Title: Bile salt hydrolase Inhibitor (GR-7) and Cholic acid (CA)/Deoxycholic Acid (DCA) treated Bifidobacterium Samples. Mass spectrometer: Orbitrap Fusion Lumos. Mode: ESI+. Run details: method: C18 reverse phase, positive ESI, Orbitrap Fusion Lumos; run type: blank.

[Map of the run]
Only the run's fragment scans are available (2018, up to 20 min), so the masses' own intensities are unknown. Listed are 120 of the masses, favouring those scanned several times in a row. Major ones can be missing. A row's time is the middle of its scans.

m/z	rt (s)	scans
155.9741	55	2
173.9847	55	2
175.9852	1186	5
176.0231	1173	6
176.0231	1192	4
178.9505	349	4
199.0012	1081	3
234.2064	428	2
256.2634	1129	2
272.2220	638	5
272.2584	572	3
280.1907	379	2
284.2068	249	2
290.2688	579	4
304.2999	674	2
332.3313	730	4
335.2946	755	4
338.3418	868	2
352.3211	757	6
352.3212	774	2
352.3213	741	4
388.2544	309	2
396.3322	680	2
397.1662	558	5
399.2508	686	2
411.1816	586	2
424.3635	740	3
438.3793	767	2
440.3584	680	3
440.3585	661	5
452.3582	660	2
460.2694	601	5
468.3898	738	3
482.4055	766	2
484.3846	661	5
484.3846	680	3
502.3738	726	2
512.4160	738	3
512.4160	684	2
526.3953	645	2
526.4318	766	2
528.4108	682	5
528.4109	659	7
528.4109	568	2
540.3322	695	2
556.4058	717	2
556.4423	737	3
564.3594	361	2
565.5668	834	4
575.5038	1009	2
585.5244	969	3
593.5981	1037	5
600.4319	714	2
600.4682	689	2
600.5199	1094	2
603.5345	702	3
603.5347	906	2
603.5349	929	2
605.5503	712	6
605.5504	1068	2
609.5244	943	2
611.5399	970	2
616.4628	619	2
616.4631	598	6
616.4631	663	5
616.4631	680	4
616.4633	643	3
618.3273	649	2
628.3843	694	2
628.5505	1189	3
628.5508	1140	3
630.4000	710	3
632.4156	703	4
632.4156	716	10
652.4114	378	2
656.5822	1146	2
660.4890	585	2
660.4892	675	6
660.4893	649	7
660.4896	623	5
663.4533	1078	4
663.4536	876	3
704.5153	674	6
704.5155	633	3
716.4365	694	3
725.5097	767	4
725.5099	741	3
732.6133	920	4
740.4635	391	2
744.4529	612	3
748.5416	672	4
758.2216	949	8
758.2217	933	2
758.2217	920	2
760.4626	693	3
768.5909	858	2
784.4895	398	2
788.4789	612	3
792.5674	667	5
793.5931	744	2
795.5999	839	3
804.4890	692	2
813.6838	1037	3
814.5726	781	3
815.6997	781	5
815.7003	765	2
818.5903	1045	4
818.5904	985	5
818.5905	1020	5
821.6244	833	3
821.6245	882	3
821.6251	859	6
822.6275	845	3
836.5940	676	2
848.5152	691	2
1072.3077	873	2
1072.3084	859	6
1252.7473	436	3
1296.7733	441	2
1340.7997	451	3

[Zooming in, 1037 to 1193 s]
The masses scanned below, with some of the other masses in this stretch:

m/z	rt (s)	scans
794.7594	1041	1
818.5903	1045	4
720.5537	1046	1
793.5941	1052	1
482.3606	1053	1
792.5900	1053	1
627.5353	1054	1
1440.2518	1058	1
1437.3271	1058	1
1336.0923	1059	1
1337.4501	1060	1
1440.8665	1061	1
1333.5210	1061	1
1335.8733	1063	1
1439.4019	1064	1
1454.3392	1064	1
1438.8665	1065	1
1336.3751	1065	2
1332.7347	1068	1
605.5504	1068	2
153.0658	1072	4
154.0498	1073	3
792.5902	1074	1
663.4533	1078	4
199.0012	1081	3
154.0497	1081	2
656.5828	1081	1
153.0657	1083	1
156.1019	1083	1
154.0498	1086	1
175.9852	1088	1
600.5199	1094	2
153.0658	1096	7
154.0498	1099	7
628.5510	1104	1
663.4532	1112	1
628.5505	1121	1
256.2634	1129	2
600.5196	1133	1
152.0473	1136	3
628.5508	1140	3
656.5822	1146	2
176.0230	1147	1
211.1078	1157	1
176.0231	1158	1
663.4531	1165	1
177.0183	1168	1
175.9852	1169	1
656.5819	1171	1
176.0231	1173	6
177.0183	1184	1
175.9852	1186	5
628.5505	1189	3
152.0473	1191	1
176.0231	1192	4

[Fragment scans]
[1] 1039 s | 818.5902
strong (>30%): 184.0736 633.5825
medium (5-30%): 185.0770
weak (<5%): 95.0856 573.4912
Lipid: PS 38:1 (C44H84NO10P, [M+H]+). Sum composition; the individual chains are not resolved.
Assigned peaks:
633.5825 C41H77O4+

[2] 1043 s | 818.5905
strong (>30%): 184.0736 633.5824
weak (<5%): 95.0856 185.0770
Fragments are those of a phosphatidylserine. Mass fits PS 38:1, C44H84NO10P, as [M+H]+.
Assigned peaks:
633.5824 C41H77O4+

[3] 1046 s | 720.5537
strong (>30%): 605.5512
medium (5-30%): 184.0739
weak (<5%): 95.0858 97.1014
Ion formula C39H79NO8P+; adduct and structure open.
Assigned peaks:
184.0739 C5H15NO4P+

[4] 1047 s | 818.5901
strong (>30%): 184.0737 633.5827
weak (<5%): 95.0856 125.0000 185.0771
[M+H]+ of PS 38:1, C44H84NO10P (rule-based lipid annotation). Only the total of carbons and double bonds is known.
Assigned peaks:
633.5827 C41H77O4+

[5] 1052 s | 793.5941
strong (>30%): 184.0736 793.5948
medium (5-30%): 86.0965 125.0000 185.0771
Likely the lipid PC O-38:6 (C46H82NO7P, [M+H]+). The selected precursor is its M+1 isotope peak.

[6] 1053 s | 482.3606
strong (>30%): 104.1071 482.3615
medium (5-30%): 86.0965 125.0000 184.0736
Likely the lipid LPC O-16:0 (C24H52NO6P, [M+H]+).
Assigned peaks:
482.3615 C24H53NO6P+ (precursor)
184.0736 C5H15NO4P+
125.0000 C2H6O4P+
104.1071 C5H14NO+
86.0965 C5H12N+

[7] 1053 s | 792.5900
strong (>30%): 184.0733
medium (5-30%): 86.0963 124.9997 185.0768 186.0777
[M+H]+ of PC O-38:6, C46H82NO7P (rule-based lipid annotation). Sum composition; the individual chains are not resolved.
Assigned peaks:
184.0733 C5H15NO4P+
124.9997 C2H6O4P+
86.0963 C5H12N+

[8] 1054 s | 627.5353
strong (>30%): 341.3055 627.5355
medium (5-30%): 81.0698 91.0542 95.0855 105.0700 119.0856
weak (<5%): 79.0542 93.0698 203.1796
Ion formula probably C41H71O4+.
Assigned peaks:
627.5355 C41H71O4+ (precursor)
341.3055 C21H41O3+
203.1796 C15H23+
119.0856 C9H11+
105.0700 C8H9+
95.0855 C7H11+
93.0698 C7H9+
91.0542 C7H7+
81.0698 C6H9+
79.0542 C6H7+

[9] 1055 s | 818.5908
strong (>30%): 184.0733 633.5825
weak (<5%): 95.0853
[M+H]+ of PS 38:1, C44H84NO10P (rule-based lipid annotation). Only the total of carbons and double bonds is known.
Assigned peaks:
633.5825 C41H77O4+

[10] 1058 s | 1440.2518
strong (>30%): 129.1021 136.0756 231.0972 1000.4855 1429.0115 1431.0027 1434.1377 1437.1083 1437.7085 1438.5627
Small ions: 136.0756 C8H10NO+, 129.1021 C6H13N2O+. Formula: undetermined. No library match.

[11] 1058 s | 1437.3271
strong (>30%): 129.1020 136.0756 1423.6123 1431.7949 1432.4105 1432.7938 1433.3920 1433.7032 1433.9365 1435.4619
Small ions: 136.0756 C8H10NO+, 129.1020 C6H13N2O+. Formula: undetermined. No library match.

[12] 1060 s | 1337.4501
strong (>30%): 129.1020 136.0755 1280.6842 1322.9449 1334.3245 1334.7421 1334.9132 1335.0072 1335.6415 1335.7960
Small ions: 136.0755 C8H10NO+, 129.1020 C6H13N2O+. Formula: undetermined. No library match.

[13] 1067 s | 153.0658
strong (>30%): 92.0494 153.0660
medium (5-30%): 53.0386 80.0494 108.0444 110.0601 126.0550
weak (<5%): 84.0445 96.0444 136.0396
[M+H]+ of C7H8N2O2; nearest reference Cn1ccc(=O)c(C(=N)O)c1, or a close isomer. The isomer N1-Methyl-2-pyridone-5-carboxamide (Cn1cc(C(=N)O)ccc1=O) fits about as well.
Assigned peaks:
153.0660 C7H9N2O2+ (precursor)
136.0396 C7H6NO2+ loss of NH3
108.0444 C6H6NO+ loss of CH3NO
92.0494 C6H6N+ loss of CH3NO2
84.0445 C4H6NO+ loss of C3H3NO
80.0494 C5H6N+ loss of C2H3NO2
53.0386 C4H5+

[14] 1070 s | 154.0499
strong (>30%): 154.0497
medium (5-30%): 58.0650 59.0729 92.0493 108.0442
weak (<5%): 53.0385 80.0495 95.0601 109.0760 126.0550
C7H8NO3+; most likely C7H7NO3 as [M+H]+. No structure assigned.
Assigned peaks:
154.0497 C7H8NO3+ (precursor)
126.0550 C6H8NO2+ loss of CO
108.0442 C6H6NO+ loss of CH2O2
92.0493 C6H6N+ loss of CH2O3
80.0495 C5H6N+ loss of C2H2O3
53.0385 C4H5+

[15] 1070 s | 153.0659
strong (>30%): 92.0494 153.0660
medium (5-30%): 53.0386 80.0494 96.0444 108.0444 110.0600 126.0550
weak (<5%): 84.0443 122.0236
[M+H]+ of C7H8N2O2: N1-Methyl-2-pyridone-5-carboxamide, Cn1cc(C(N)=O)ccc1=O, or an isomer much like it. Likely class: Pyridines and derivatives.
Candidates for C7H8N2O2 [M+H]+, with the chance of each:
N1-Methyl-2-pyridone-5-carboxamide, Cn1cc(C(N)=O)ccc1=O 48%
other 52%
Assigned peaks:
153.0660 C7H9N2O2+ (precursor)
126.0550 C6H8NO2+ loss of HCN
122.0236 C6H4NO2+ loss of CH5N
110.0600 C6H8NO+ loss of HNCO
108.0444 C6H6NO+ loss of CH3NO
96.0444 C5H6NO+ loss of C2H3NO
92.0494 C6H6N+ loss of CH3NO2
84.0443 C4H6NO+ loss of C3H3NO
80.0494 C5H6N+ loss of C2H3NO2
53.0386 C4H5+

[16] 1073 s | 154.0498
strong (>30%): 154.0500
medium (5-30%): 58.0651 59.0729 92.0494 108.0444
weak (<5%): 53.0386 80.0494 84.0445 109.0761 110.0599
C7H8NO3+; most likely C7H7NO3 as [M+H]+. No structure assigned.
Assigned peaks:
154.0500 C7H8NO3+ (precursor)
110.0599 C6H8NO+ loss of CO2
108.0444 C6H6NO+ loss of CH2O2
92.0494 C6H6N+ loss of CH2O3
84.0445 C4H6NO+ loss of C3H2O2
80.0494 C5H6N+ loss of C2H2O3
53.0386 C4H5+

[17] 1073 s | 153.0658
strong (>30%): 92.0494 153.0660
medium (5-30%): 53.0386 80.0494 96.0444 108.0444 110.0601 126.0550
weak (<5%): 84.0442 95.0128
[M+H]+ of C7H8N2O2: N1-Methyl-2-pyridone-5-carboxamide, Cn1cc(C(N)=O)ccc1=O, or an isomer much like it.
Candidates for C7H8N2O2 [M+H]+, with the chance of each:
N1-Methyl-2-pyridone-5-carboxamide, Cn1cc(C(N)=O)ccc1=O 48%
other 52%
Assigned peaks:
153.0660 C7H9N2O2+ (precursor)
126.0550 C6H8NO2+ loss of HCN
110.0601 C6H8NO+ loss of HNCO
108.0444 C6H6NO+ loss of CH3NO
96.0444 C5H6NO+ loss of C2H3NO
95.0128 C5H3O2+ loss of C2H6N2
92.0494 C6H6N+ loss of CH3NO2
84.0442 C4H6NO+ loss of C3H3NO
80.0494 C5H6N+ loss of C2H3NO2
53.0386 C4H5+

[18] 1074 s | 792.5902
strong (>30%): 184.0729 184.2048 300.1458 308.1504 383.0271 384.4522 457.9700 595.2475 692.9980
Lipid: PC O-38:6 (C46H82NO7P, [M+H]+). Sum composition; the individual chains are not resolved.
Assigned peaks:
184.0729 C5H15NO4P+

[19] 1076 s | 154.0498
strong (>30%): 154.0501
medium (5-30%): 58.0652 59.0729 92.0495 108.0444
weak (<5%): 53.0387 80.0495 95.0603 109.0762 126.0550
C7H8NO3+; most likely C7H7NO3 as [M+H]+. No structure assigned.
Assigned peaks:
154.0501 C7H8NO3+ (precursor)
126.0550 C6H8NO2+ loss of CO
108.0444 C6H6NO+ loss of CH2O2
92.0495 C6H6N+ loss of CH2O3
80.0495 C5H6N+ loss of C2H2O3
53.0387 C4H5+

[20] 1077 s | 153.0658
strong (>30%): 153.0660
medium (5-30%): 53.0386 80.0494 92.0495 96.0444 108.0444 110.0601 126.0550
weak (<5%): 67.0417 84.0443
[M+H]+ of C7H8N2O2: N1-Methyl-2-pyridone-5-carboxamide, Cn1cc(C(N)=O)ccc1=O, or an isomer much like it.
Candidates for C7H8N2O2 [M+H]+, with the chance of each:
N1-Methyl-2-pyridone-5-carboxamide, Cn1cc(C(N)=O)ccc1=O 48%
other 52%
Assigned peaks:
153.0660 C7H9N2O2+ (precursor)
126.0550 C6H8NO2+ loss of HCN
110.0601 C6H8NO+ loss of HNCO
108.0444 C6H6NO+ loss of CH3NO
96.0444 C5H6NO+ loss of C2H3NO
92.0495 C6H6N+ loss of CH3NO2
84.0443 C4H6NO+ loss of C3H3NO
80.0494 C5H6N+ loss of C2H3NO2
53.0386 C4H5+

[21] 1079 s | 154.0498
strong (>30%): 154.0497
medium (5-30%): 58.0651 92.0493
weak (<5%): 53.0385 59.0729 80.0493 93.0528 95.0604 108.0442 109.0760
C7H8NO3+; most likely C7H7NO3 as [M+H]+. No structure assigned.
Assigned peaks:
154.0497 C7H8NO3+ (precursor)
108.0442 C6H6NO+ loss of CH2O2
92.0493 C6H6N+ loss of CH2O3
80.0493 C5H6N+ loss of C2H2O3
53.0385 C4H5+

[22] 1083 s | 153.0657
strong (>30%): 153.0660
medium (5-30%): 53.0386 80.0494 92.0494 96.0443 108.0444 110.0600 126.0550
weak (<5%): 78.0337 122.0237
C7H8N2O2, [M+H]+: N1-Methyl-2-pyridone-5-carboxamide or an isomer (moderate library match). Cn1cc(C(=N)O)ccc1=O.
Assigned peaks:
153.0660 C7H9N2O2+ (precursor)
122.0237 C6H4NO2+ loss of CH5N
110.0600 C6H8NO+ loss of HNCO
108.0444 C6H6NO+ loss of CH3NO
92.0494 C6H6N+ loss of CH3NO2
80.0494 C5H6N+ loss of C2H3NO2
78.0337 C5H4N+ loss of C2H5NO2
53.0386 C4H5+

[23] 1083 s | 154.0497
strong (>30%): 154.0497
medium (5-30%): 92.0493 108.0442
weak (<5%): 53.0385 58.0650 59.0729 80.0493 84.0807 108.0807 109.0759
C7H8NO3+; most likely C7H7NO3 as [M+H]+. No structure assigned.
Assigned peaks:
154.0497 C7H8NO3+ (precursor)
108.0442 C6H6NO+ loss of CH2O2
92.0493 C6H6N+ loss of CH2O3
80.0493 C5H6N+ loss of C2H2O3
53.0385 C4H5+

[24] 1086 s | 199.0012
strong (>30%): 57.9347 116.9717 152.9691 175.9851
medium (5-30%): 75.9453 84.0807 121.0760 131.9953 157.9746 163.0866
Likely inorganic or metal-containing ion.

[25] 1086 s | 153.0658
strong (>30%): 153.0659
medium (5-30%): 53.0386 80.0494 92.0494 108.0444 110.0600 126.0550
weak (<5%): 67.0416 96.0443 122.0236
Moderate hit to N1-Methyl-2-pyridone-5-carboxamide, n1(C)cc(C(=N)O)ccc1=O; C7H8N2O2 as [M+H]+. The formula is firmer than the structure.
Assigned peaks:
153.0659 C7H9N2O2+ (precursor)
122.0236 C6H4NO2+ loss of CH5N
110.0600 C6H8NO+ loss of HNCO
108.0444 C6H6NO+ loss of CH3NO
92.0494 C6H6N+ loss of CH3NO2
80.0494 C5H6N+ loss of C2H3NO2
53.0386 C4H5+

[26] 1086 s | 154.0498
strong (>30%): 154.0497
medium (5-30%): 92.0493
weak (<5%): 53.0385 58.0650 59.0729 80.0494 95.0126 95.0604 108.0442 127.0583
C7H8NO3+; most likely C7H7NO3 as [M+H]+. No structure assigned.
Assigned peaks:
154.0497 C7H8NO3+ (precursor)
108.0442 C6H6NO+ loss of CH2O2
95.0126 C5H3O2+ loss of C2H5NO
92.0493 C6H6N+ loss of CH2O3
80.0494 C5H6N+ loss of C2H2O3
53.0385 C4H5+

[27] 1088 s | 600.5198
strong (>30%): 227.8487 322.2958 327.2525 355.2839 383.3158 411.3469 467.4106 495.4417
Ion formula C35H70NO6+; adduct and structure open.
Assigned peaks:
495.4417 C31H59O4+
467.4106 C32H53NO+•
411.3469 C25H47O4+
383.3158 C23H43O4+
355.2839 C21H39O4+
327.2525 C19H35O4+

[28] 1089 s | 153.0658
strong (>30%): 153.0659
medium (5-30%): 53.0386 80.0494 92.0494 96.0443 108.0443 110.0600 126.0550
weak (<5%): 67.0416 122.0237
[M+H]+ of C7H8N2O2: N1-Methyl-2-pyridone-5-carboxamide, Cn1cc(C(N)=O)ccc1=O, or an isomer much like it.
Candidates for C7H8N2O2 [M+H]+, with the chance of each:
N1-Methyl-2-pyridone-5-carboxamide, Cn1cc(C(N)=O)ccc1=O 48%
other 52%
Assigned peaks:
153.0659 C7H9N2O2+ (precursor)
126.0550 C6H8NO2+ loss of HCN
122.0237 C6H4NO2+ loss of CH5N
110.0600 C6H8NO+ loss of HNCO
108.0443 C6H6NO+ loss of CH3NO
96.0443 C5H6NO+ loss of C2H3NO
92.0494 C6H6N+ loss of CH3NO2
80.0494 C5H6N+ loss of C2H3NO2
53.0386 C4H5+

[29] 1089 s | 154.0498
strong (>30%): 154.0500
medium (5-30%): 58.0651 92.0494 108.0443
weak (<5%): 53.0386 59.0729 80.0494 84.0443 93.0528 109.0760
C7H8NO3+; most likely C7H7NO3 as [M+H]+. No structure assigned.
Assigned peaks:
154.0500 C7H8NO3+ (precursor)
108.0443 C6H6NO+ loss of CH2O2
92.0494 C6H6N+ loss of CH2O3
84.0443 C4H6NO+ loss of C3H2O2
80.0494 C5H6N+ loss of C2H2O3
53.0386 C4H5+

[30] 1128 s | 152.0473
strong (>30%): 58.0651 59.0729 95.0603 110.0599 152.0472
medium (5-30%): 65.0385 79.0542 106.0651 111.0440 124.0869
Small ions: 111.0440 C6H7O2+, 79.0542 C6H7+, 58.0651 C3H8N+. Formula: undetermined. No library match.

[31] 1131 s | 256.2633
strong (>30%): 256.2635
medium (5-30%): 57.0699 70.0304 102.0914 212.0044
Tentatively Palmitamide, CCCCCCCCCCCCCCCC(N)=O or a related isomer (C16H33NO, [M+H]+).
Candidates for C16H33NO [M+H]+, with the chance of each:
Palmitamide, CCCCCCCCCCCCCCCC(N)=O 41%
other 59%
Assigned peaks:
256.2635 C16H34NO+ (precursor)
102.0914 C5H12NO+
57.0699 C4H9+

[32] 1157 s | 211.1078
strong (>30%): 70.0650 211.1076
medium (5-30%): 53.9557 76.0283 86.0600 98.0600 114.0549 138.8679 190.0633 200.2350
C10H15N2O3+; most likely C10H14N2O3 as [M+H]+. No structure assigned.
Candidates for C10H14N2O3 [M+H]+, with the chance of each:
Cyclic-Pro-hyp, O=C1C2CC(O)CN2C(=O)C2CCCN12 42%
C=CCC1C(=O)N2CCCC2C(=O)N1O 6%
other 52%
Assigned peaks:
211.1076 C10H15N2O3+ (precursor)
114.0549 C5H8NO2+ loss of C5H7NO
98.0600 C5H8NO+
86.0600 C4H8NO+
70.0650 C4H8N+

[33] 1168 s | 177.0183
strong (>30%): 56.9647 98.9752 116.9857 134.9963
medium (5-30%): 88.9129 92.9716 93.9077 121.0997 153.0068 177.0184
Likely inorganic or metal-containing ion.

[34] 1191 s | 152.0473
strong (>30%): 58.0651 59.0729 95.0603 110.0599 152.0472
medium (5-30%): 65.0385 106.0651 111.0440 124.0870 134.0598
Small ions: 111.0440 C6H7O2+, 58.0651 C3H8N+. Formula: undetermined. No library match.

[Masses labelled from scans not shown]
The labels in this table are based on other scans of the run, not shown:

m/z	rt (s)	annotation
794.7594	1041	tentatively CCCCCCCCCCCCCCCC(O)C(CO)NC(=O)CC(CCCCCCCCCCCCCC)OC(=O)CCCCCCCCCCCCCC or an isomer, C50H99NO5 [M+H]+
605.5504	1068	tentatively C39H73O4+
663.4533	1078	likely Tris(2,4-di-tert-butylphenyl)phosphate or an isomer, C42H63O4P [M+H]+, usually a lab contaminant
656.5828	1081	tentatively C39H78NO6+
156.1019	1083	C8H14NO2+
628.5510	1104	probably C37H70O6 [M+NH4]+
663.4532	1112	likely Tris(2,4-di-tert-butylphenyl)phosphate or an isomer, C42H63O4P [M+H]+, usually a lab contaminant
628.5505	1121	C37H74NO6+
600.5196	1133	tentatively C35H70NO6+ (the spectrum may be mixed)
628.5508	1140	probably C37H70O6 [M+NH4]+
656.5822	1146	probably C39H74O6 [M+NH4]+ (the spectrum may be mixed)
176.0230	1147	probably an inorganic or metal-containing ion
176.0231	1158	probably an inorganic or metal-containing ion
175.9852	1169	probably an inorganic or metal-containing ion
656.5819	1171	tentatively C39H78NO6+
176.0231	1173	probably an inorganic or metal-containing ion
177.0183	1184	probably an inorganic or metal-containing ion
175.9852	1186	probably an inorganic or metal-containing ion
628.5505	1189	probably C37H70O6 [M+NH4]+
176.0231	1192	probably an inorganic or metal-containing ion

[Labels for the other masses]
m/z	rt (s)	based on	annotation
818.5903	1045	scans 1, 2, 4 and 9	PS 38:1, C44H84NO10P [M+H]+
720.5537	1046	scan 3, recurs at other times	C39H79NO8P+ (perhaps background, or a peak's tail)
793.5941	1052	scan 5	perhaps an isotope peak of C46H83NO7P+
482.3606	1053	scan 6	likely LPC O-16:0, C24H52NO6P [M+H]+
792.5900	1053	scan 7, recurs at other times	PC O-38:6, C46H82NO7P [M+H]+ (perhaps background, or a peak's tail)
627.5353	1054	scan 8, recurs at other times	tentatively C41H71O4+ (perhaps background, or a peak's tail)
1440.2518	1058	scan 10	unassigned
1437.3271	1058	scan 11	unassigned
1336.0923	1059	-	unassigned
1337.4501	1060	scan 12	unassigned
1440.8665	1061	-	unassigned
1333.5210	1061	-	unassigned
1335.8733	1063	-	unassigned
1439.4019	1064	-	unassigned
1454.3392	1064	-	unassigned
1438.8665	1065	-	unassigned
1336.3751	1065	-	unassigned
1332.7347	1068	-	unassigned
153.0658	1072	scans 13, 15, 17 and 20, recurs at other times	N1-Methyl-2-pyridone-5-carboxamide or an isomer, C7H8N2O2 [M+H]+ (perhaps background, or a peak's tail)
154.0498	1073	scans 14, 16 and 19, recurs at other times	probably C7H7NO3 [M+H]+ (perhaps background, or a peak's tail)
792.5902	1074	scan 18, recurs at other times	PC O-38:6, C46H82NO7P [M+H]+ (perhaps background, or a peak's tail)
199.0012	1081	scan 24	probably an inorganic or metal-containing ion
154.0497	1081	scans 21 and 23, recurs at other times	probably C7H7NO3 [M+H]+ (perhaps background, or a peak's tail)
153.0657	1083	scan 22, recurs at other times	tentatively N1-Methyl-2-pyridone-5-carboxamide or an isomer, C7H8N2O2 [M+H]+ (perhaps background, or a peak's tail)
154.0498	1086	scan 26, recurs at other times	probably C7H7NO3 [M+H]+ (perhaps background, or a peak's tail)
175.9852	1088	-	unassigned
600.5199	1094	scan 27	C35H70NO6+
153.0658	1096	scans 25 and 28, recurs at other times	N1-Methyl-2-pyridone-5-carboxamide or an isomer, C7H8N2O2 [M+H]+ (perhaps background, or a peak's tail)
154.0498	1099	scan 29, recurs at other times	probably C7H7NO3 [M+H]+ (perhaps background, or a peak's tail)
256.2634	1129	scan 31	tentatively Palmitamide or an isomer, C16H33NO [M+H]+, usually a lab contaminant
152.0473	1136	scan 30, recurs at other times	unassigned (perhaps background, or a peak's tail)
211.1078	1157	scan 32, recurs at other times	probably C10H14N2O3 [M+H]+ (perhaps background, or a peak's tail)
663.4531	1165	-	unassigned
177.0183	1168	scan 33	probably an inorganic or metal-containing ion
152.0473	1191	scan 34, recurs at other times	unassigned (perhaps background, or a peak's tail)